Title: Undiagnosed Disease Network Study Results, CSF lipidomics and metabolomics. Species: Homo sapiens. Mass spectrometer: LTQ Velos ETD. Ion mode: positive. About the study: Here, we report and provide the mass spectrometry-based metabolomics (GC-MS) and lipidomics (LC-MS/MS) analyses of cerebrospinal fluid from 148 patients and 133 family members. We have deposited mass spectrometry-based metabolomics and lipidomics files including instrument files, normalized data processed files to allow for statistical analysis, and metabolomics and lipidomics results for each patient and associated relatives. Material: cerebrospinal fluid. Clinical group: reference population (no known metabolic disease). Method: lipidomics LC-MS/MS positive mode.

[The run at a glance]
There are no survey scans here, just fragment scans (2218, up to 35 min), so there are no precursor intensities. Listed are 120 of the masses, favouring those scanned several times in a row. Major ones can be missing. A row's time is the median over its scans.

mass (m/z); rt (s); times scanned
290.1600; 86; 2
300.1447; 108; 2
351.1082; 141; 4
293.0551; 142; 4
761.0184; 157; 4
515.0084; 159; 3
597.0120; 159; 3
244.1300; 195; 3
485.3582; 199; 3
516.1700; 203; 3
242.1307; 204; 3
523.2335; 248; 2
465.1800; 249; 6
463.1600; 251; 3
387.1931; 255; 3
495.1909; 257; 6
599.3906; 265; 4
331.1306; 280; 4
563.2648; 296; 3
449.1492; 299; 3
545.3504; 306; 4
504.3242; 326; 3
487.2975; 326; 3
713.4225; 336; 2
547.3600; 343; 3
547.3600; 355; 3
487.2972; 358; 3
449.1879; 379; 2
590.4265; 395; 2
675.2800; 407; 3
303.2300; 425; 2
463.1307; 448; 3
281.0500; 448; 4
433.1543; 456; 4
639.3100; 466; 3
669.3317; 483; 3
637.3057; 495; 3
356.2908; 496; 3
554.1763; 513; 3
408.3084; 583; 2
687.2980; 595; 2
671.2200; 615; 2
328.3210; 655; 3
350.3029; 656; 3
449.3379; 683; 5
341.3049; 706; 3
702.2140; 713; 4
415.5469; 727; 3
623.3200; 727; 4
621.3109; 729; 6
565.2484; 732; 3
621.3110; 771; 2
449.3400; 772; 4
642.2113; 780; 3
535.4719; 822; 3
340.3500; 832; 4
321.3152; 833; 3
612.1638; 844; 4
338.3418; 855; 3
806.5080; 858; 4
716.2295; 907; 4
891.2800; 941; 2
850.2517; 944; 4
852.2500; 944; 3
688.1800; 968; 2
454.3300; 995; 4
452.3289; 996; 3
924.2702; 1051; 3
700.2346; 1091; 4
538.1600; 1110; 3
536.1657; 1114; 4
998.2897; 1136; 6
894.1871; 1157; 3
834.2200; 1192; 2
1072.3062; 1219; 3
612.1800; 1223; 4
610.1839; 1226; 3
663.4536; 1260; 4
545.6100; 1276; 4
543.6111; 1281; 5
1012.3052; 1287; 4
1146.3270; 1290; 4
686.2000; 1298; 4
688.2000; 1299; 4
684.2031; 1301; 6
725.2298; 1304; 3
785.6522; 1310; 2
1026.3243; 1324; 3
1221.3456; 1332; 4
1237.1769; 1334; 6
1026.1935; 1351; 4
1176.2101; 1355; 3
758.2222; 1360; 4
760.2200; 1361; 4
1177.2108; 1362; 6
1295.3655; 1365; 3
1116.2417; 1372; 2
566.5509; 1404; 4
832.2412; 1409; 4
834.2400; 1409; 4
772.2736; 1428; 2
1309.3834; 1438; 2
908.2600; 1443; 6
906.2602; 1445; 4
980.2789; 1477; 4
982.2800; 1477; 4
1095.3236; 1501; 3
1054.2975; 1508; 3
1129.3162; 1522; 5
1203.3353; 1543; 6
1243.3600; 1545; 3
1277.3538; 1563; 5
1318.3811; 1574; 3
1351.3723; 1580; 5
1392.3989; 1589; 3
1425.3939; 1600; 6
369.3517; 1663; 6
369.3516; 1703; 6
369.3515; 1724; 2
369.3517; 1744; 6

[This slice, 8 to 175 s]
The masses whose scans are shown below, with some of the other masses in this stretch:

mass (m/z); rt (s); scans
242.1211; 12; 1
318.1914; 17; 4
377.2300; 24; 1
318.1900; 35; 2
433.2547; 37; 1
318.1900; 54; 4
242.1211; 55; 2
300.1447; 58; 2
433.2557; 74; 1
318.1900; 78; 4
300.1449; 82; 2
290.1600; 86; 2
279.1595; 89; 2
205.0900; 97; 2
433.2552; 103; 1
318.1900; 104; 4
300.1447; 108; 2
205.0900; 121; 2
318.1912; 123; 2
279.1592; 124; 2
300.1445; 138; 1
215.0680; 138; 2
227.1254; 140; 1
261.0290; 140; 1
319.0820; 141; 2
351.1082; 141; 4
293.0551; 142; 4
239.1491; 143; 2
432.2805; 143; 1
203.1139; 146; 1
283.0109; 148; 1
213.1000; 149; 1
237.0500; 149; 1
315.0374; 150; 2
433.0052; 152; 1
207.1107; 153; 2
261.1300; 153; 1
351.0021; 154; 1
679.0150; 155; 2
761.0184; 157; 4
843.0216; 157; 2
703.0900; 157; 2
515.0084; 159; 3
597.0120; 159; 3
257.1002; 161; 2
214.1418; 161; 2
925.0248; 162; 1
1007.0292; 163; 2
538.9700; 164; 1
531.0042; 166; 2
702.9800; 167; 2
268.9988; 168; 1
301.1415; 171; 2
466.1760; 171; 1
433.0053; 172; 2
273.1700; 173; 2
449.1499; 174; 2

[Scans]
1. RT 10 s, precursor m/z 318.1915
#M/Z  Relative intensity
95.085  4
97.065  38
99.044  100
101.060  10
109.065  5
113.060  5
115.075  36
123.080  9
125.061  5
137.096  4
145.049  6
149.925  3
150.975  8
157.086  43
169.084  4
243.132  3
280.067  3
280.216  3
Ion C15H28NO6+, likely [M+NH4]+ of C15H24O6; structure open.
Annotated peaks: m/z 157.086 C8H13O3+ | m/z 145.049 C6H9O4+ | m/z 137.096 C9H13O+ | m/z 125.061 C7H9O2+ | m/z 123.080 C8H11O+ | m/z 115.075 C6H11O2+ | m/z 113.060 C6H9O2+ | m/z 109.065 C7H9O+ | m/z 101.060 C5H9O2+ | m/z 99.044 C5H7O2+ | m/z 97.065 C6H9O+ | m/z 95.085 C7H11+

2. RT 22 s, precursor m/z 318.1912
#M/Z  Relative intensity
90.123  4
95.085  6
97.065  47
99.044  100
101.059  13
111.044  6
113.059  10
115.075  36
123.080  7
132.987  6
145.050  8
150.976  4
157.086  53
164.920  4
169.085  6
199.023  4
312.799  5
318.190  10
Ion C15H28NO6+, likely [M+NH4]+ of C15H24O6; structure open.
Annotated peaks: m/z 318.190 precursor | m/z 169.085 C9H13O3+ | m/z 157.086 C8H13O3+ | m/z 145.050 C6H9O4+ | m/z 123.080 C8H11O+ | m/z 115.075 C6H11O2+ | m/z 113.059 C6H9O2+ | m/z 111.044 C6H7O2+ | m/z 101.059 C5H9O2+ | m/z 99.044 C5H7O2+ | m/z 97.065 C6H9O+ | m/z 95.085 C7H11+

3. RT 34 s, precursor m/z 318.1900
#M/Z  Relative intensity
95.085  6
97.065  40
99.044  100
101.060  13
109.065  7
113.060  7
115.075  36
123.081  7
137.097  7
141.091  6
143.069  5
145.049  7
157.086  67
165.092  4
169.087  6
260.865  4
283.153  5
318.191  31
Ion C15H28NO6+, likely [M+NH4]+ of C15H24O6; structure open.
Annotated peaks: m/z 318.191 precursor | m/z 283.153 C15H23O5+ (H2O + NH3 lost) | m/z 169.087 C9H13O3+ | m/z 165.092 C10H13O2+ | m/z 157.086 C8H13O3+ | m/z 145.049 C6H9O4+ | m/z 143.069 C7H11O3+ | m/z 141.091 C8H13O2+ | m/z 137.097 C9H13O+ | m/z 123.081 C8H11O+ | m/z 115.075 C6H11O2+ | m/z 113.060 C6H9O2+ | m/z 109.065 C7H9O+ | m/z 101.060 C5H9O2+ | m/z 99.044 C5H7O2+ | m/z 97.065 C6H9O+ | m/z 95.085 C7H11+

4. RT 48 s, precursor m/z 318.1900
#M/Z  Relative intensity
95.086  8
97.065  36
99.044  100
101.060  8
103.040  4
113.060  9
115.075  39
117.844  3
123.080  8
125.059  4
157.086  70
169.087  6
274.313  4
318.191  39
Ion C15H28NO6+, likely [M+NH4]+ of C15H24O6; structure open.
Annotated peaks: m/z 318.191 precursor | m/z 169.087 C9H13O3+ | m/z 157.086 C8H13O3+ | m/z 125.059 C7H9O2+ | m/z 123.080 C8H11O+ | m/z 115.075 C6H11O2+ | m/z 113.060 C6H9O2+ | m/z 101.060 C5H9O2+ | m/z 99.044 C5H7O2+ | m/z 97.065 C6H9O+ | m/z 95.086 C7H11+

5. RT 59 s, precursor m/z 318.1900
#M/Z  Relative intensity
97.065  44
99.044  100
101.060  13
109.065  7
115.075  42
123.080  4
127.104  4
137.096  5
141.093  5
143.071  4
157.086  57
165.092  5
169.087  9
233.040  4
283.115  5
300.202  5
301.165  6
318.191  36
Ion C15H28NO6+, likely [M+NH4]+ of C15H24O6; structure open.
Annotated peaks: m/z 318.191 precursor | m/z 301.165 C15H25O6+ (NH3 lost) | m/z 169.087 C9H13O3+ | m/z 165.092 C10H13O2+ | m/z 157.086 C8H13O3+ | m/z 143.071 C7H11O3+ | m/z 141.093 C8H13O2+ | m/z 137.096 C9H13O+ | m/z 123.080 C8H11O+ | m/z 115.075 C6H11O2+ | m/z 109.065 C7H9O+ | m/z 101.060 C5H9O2+ | m/z 99.044 C5H7O2+ | m/z 97.065 C6H9O+

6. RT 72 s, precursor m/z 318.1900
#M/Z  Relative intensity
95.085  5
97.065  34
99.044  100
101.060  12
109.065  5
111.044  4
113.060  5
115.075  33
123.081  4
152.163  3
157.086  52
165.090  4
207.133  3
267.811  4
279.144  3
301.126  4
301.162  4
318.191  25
Ion C15H28NO6+, likely [M+NH4]+ of C15H24O6; structure open.
Annotated peaks: m/z 318.191 precursor | m/z 301.162 C15H25O6+ (NH3 lost) | m/z 157.086 C8H13O3+ | m/z 123.081 C8H11O+ | m/z 115.075 C6H11O2+ | m/z 113.060 C6H9O2+ | m/z 111.044 C6H7O2+ | m/z 109.065 C7H9O+ | m/z 101.060 C5H9O2+ | m/z 99.044 C5H7O2+ | m/z 97.065 C6H9O+ | m/z 95.085 C7H11+

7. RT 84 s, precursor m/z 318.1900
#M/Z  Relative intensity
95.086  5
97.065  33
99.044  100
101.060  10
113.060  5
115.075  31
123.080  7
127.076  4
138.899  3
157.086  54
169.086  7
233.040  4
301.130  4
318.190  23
Ion C15H28NO6+, likely [M+NH4]+ of C15H24O6; structure open.
Annotated peaks: m/z 318.190 precursor | m/z 169.086 C9H13O3+ | m/z 157.086 C8H13O3+ | m/z 127.076 C7H11O2+ | m/z 123.080 C8H11O+ | m/z 115.075 C6H11O2+ | m/z 113.060 C6H9O2+ | m/z 101.060 C5H9O2+ | m/z 99.044 C5H7O2+ | m/z 97.065 C6H9O+ | m/z 95.086 C7H11+

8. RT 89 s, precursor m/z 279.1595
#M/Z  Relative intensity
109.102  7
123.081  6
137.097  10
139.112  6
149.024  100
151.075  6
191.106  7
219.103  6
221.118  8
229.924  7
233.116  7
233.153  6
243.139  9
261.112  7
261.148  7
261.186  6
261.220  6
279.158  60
Ion C16H23O4+, likely [M+H]+ of C16H22O4; structure open.
Ranked candidates for C16H22O4 [M+H]+: Dibutyl phthalate, CCCCOC(=O)c1ccccc1C(=O)OCCCC (0.13) | not listed (0.87)
Annotated peaks: m/z 279.158 precursor | m/z 261.148 C16H21O3+ (H2O lost) | m/z 243.139 C16H19O2+ (2 H2O lost) | m/z 233.153 C15H21O2+ (CH2O2 lost) | m/z 233.116 C14H17O3+ (C2H6O lost) | m/z 221.118 C13H17O3+ (C3H6O lost) | m/z 219.103 C13H15O3+ (C3H8O lost) | m/z 191.106 C12H15O2+ (C4H8O2 lost) | m/z 151.075 C9H11O2+ | m/z 149.024 C8H5O3+ | m/z 139.112 C9H15O+ | m/z 137.097 C9H13O+ | m/z 123.081 C8H11O+ | m/z 109.102 C8H13+

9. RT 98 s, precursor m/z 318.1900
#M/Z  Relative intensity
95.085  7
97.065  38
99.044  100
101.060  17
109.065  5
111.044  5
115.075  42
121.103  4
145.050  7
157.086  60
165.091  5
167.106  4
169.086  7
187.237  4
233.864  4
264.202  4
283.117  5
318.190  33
Ion C15H28NO6+, likely [M+NH4]+ of C15H24O6; structure open.
Annotated peaks: m/z 318.190 precursor | m/z 169.086 C9H13O3+ | m/z 165.091 C10H13O2+ | m/z 157.086 C8H13O3+ | m/z 145.050 C6H9O4+ | m/z 115.075 C6H11O2+ | m/z 111.044 C6H7O2+ | m/z 109.065 C7H9O+ | m/z 101.060 C5H9O2+ | m/z 99.044 C5H7O2+ | m/z 97.065 C6H9O+ | m/z 95.085 C7H11+

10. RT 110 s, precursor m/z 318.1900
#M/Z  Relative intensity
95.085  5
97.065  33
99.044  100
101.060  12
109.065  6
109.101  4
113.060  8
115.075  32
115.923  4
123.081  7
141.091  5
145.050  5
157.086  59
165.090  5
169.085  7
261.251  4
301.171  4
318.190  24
Ion C15H28NO6+, likely [M+NH4]+ of C15H24O6; structure open.
Annotated peaks: m/z 318.190 precursor | m/z 169.085 C9H13O3+ | m/z 165.090 C10H13O2+ | m/z 157.086 C8H13O3+ | m/z 145.050 C6H9O4+ | m/z 141.091 C8H13O2+ | m/z 123.081 C8H11O+ | m/z 115.075 C6H11O2+ | m/z 113.060 C6H9O2+ | m/z 109.065 C7H9O+ | m/z 101.060 C5H9O2+ | m/z 99.044 C5H7O2+ | m/z 97.065 C6H9O+ | m/z 95.085 C7H11+

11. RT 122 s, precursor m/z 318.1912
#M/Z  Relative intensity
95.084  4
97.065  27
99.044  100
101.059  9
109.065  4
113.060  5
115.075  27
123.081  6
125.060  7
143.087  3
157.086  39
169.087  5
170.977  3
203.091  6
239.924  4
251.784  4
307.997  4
Ion C15H28NO6+, likely [M+NH4]+ of C15H24O6; structure open.
Annotated peaks: m/z 203.091 C9H15O5+ | m/z 169.087 C9H13O3+ | m/z 157.086 C8H13O3+ | m/z 125.060 C7H9O2+ | m/z 123.081 C8H11O+ | m/z 115.075 C6H11O2+ | m/z 113.060 C6H9O2+ | m/z 101.059 C5H9O2+ | m/z 99.044 C5H7O2+ | m/z 97.065 C6H9O+

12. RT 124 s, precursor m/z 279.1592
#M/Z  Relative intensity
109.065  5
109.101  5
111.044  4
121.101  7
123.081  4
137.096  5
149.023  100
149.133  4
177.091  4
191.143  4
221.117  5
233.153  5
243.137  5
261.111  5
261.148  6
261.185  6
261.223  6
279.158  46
Ion C16H23O4+, likely [M+H]+ of C16H22O4; structure open.
Ranked candidates for C16H22O4 [M+H]+: Dibutyl phthalate, CCCCOC(=O)c1ccccc1C(=O)OCCCC (0.16) | Octyl hydrogen phthalate, CCCCCCCCOC(=O)c1ccccc1C(=O)O (0.04) | not listed (0.80)
Annotated peaks: m/z 279.158 precursor | m/z 261.148 C16H21O3+ (H2O lost) | m/z 243.137 C16H19O2+ (2 H2O lost) | m/z 233.153 C15H21O2+ (CH2O2 lost) | m/z 221.117 C13H17O3+ (C3H6O lost) | m/z 177.091 C11H13O2+ | m/z 149.023 C8H5O3+ | m/z 137.096 C9H13O+ | m/z 123.081 C8H11O+ | m/z 121.101 C9H13+ | m/z 109.101 C8H13+ | m/z 109.065 C7H9O+

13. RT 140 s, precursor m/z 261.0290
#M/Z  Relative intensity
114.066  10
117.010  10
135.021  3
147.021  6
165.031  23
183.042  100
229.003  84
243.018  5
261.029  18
Likely metal adduct ion.

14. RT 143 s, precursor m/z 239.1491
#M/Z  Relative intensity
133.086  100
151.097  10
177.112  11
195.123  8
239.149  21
C10H22O6, seen as [M+H]+; assigned to pentaethylene glycol, OCCOCCOCCOCCOCCO. Class: Organooxygen compounds.
Ranked candidates for C10H22O6 [M+H]+: pentaethylene glycol, OCCOCCOCCOCCOCCO (0.93) | not listed (0.07)
Annotated peaks: m/z 239.149 precursor | m/z 195.123 C8H19O5+ (C2H4O lost) | m/z 177.112 C8H17O4+ (C2H6O2 lost) | m/z 151.097 C6H15O4+ (C4H8O2 lost) | m/z 133.086 C6H13O3+

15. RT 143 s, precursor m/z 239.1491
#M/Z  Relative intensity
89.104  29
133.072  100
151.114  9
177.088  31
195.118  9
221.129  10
The ion is C10H23O6+. This scan alone may not settle the call. Some main peaks are unassigned, so the spectrum may be mixed.

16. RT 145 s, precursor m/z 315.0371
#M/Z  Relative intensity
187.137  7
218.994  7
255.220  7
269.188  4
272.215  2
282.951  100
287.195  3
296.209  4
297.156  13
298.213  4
Tentative composition C7H18NaO8P2+. This scan alone may not settle the call. Some main peaks are unassigned, so the spectrum may be mixed.

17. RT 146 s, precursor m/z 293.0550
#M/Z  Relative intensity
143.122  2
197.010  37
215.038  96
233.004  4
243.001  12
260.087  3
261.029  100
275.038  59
Tentative composition C7H19O8P2+. Another ion of the same compound would help confirm this. Some main peaks are unassigned, so the spectrum may be mixed.

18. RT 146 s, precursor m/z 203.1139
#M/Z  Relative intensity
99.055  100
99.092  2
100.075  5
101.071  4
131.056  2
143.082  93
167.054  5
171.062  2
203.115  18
The ion is C7H15N4O3+.
Annotated peaks: m/z 203.115 precursor | m/z 143.082 C6H11N2O2+ (CH4N2O lost) | m/z 101.071 C4H9N2O+ | m/z 100.075 C5H10NO+ | m/z 99.055 C4H7N2O+

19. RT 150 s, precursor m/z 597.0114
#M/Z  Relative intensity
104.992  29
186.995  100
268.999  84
Reads as salt cluster ion (C14H21O14Na8+).

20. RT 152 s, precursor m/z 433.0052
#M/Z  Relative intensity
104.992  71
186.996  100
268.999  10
Reads as salt cluster ion (C10H15O10Na6+).

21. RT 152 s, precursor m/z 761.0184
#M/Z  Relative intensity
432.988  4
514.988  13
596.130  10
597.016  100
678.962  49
Reads as salt cluster ion (C18H27O18Na10+). This scan alone may not settle the call.

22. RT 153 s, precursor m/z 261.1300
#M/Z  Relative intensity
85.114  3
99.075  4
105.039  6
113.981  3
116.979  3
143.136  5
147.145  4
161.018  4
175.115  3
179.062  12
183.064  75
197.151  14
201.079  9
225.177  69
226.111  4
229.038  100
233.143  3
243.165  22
The ion is C10H22NaO6+. Another ion of the same compound would help confirm this.

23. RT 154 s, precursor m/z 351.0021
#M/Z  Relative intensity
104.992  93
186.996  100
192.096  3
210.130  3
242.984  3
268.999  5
Reads as salt cluster ion (C8H12O8Na5+).

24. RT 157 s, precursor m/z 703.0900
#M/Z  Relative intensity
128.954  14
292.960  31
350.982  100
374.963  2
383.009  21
Tentative formulas, best first: C21H29N4O19P2+ 0.28.

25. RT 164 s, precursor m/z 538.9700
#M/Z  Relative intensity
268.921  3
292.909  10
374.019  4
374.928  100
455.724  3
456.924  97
Likely inorganic or metal-containing ion. This scan alone may not settle the call.

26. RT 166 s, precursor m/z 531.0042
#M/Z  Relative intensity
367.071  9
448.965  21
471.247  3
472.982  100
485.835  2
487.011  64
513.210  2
Likely inorganic or metal-containing ion.

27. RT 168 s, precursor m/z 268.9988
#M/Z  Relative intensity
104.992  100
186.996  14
Reads as salt cluster ion (C6H9O6Na4+).

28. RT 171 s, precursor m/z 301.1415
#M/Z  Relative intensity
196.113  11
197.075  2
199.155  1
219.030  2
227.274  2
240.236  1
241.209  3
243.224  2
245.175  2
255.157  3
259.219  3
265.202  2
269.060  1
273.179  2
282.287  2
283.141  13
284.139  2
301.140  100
Tentative composition C16H22NaO4+. This scan alone may not settle the call.

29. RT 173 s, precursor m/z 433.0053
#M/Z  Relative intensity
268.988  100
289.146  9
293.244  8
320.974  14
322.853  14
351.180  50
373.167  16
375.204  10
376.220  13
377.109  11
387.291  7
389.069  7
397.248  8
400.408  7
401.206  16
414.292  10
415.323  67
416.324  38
Reads as salt cluster ion (C10H15O10Na6+). This scan alone may not settle the call.

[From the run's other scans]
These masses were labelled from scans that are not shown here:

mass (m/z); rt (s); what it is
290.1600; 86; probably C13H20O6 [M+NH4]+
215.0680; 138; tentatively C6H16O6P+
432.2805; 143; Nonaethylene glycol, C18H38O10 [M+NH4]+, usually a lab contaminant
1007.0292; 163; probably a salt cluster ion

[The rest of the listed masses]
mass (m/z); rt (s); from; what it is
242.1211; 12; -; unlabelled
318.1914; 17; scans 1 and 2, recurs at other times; probably C15H24O6 [M+NH4]+ (perhaps background, or a peak's tail)
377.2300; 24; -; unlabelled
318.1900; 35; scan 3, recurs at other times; probably C15H24O6 [M+NH4]+ (perhaps background, or a peak's tail)
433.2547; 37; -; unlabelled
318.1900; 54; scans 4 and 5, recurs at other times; probably C15H24O6 [M+NH4]+ (perhaps background, or a peak's tail)
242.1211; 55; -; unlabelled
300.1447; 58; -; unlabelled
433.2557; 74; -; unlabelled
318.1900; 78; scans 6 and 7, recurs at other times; probably C15H24O6 [M+NH4]+ (perhaps background, or a peak's tail)
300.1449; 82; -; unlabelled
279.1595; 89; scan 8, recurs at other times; probably C16H22O4 [M+H]+ (perhaps background, or a peak's tail)
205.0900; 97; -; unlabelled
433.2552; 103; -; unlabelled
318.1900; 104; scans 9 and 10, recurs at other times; probably C15H24O6 [M+NH4]+ (perhaps background, or a peak's tail)
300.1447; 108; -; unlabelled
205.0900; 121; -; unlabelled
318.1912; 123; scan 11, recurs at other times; probably C15H24O6 [M+NH4]+ (perhaps background, or a peak's tail)
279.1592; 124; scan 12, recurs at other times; probably C16H22O4 [M+H]+ (perhaps background, or a peak's tail)
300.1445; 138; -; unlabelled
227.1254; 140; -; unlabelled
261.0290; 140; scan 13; probably a metal adduct ion
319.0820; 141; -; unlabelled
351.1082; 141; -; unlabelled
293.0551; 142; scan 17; tentatively C7H19O8P2+ (the spectrum may be mixed)
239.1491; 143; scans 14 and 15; pentaethylene glycol, C10H22O6 [M+H]+, usually a lab contaminant
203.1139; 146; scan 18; C7H15N4O3+
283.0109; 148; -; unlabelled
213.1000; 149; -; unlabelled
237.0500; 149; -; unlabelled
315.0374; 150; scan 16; tentatively C7H18NaO8P2+ (the spectrum may be mixed)
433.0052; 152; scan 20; probably a salt cluster ion
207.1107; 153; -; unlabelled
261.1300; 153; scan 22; probably C10H22NaO6+
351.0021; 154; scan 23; probably a salt cluster ion
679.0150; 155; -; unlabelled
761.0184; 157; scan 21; probably a salt cluster ion
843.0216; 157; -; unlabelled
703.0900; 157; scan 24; unlabelled
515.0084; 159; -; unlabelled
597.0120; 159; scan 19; probably a salt cluster ion
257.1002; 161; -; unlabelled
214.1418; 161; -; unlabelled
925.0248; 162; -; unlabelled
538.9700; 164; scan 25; probably an inorganic or metal-containing ion
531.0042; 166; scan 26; probably an inorganic or metal-containing ion
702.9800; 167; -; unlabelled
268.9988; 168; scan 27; probably a salt cluster ion
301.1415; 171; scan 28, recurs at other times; tentatively C16H22NaO4+ (perhaps background, or a peak's tail)
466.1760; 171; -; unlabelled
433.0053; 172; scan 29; probably a salt cluster ion
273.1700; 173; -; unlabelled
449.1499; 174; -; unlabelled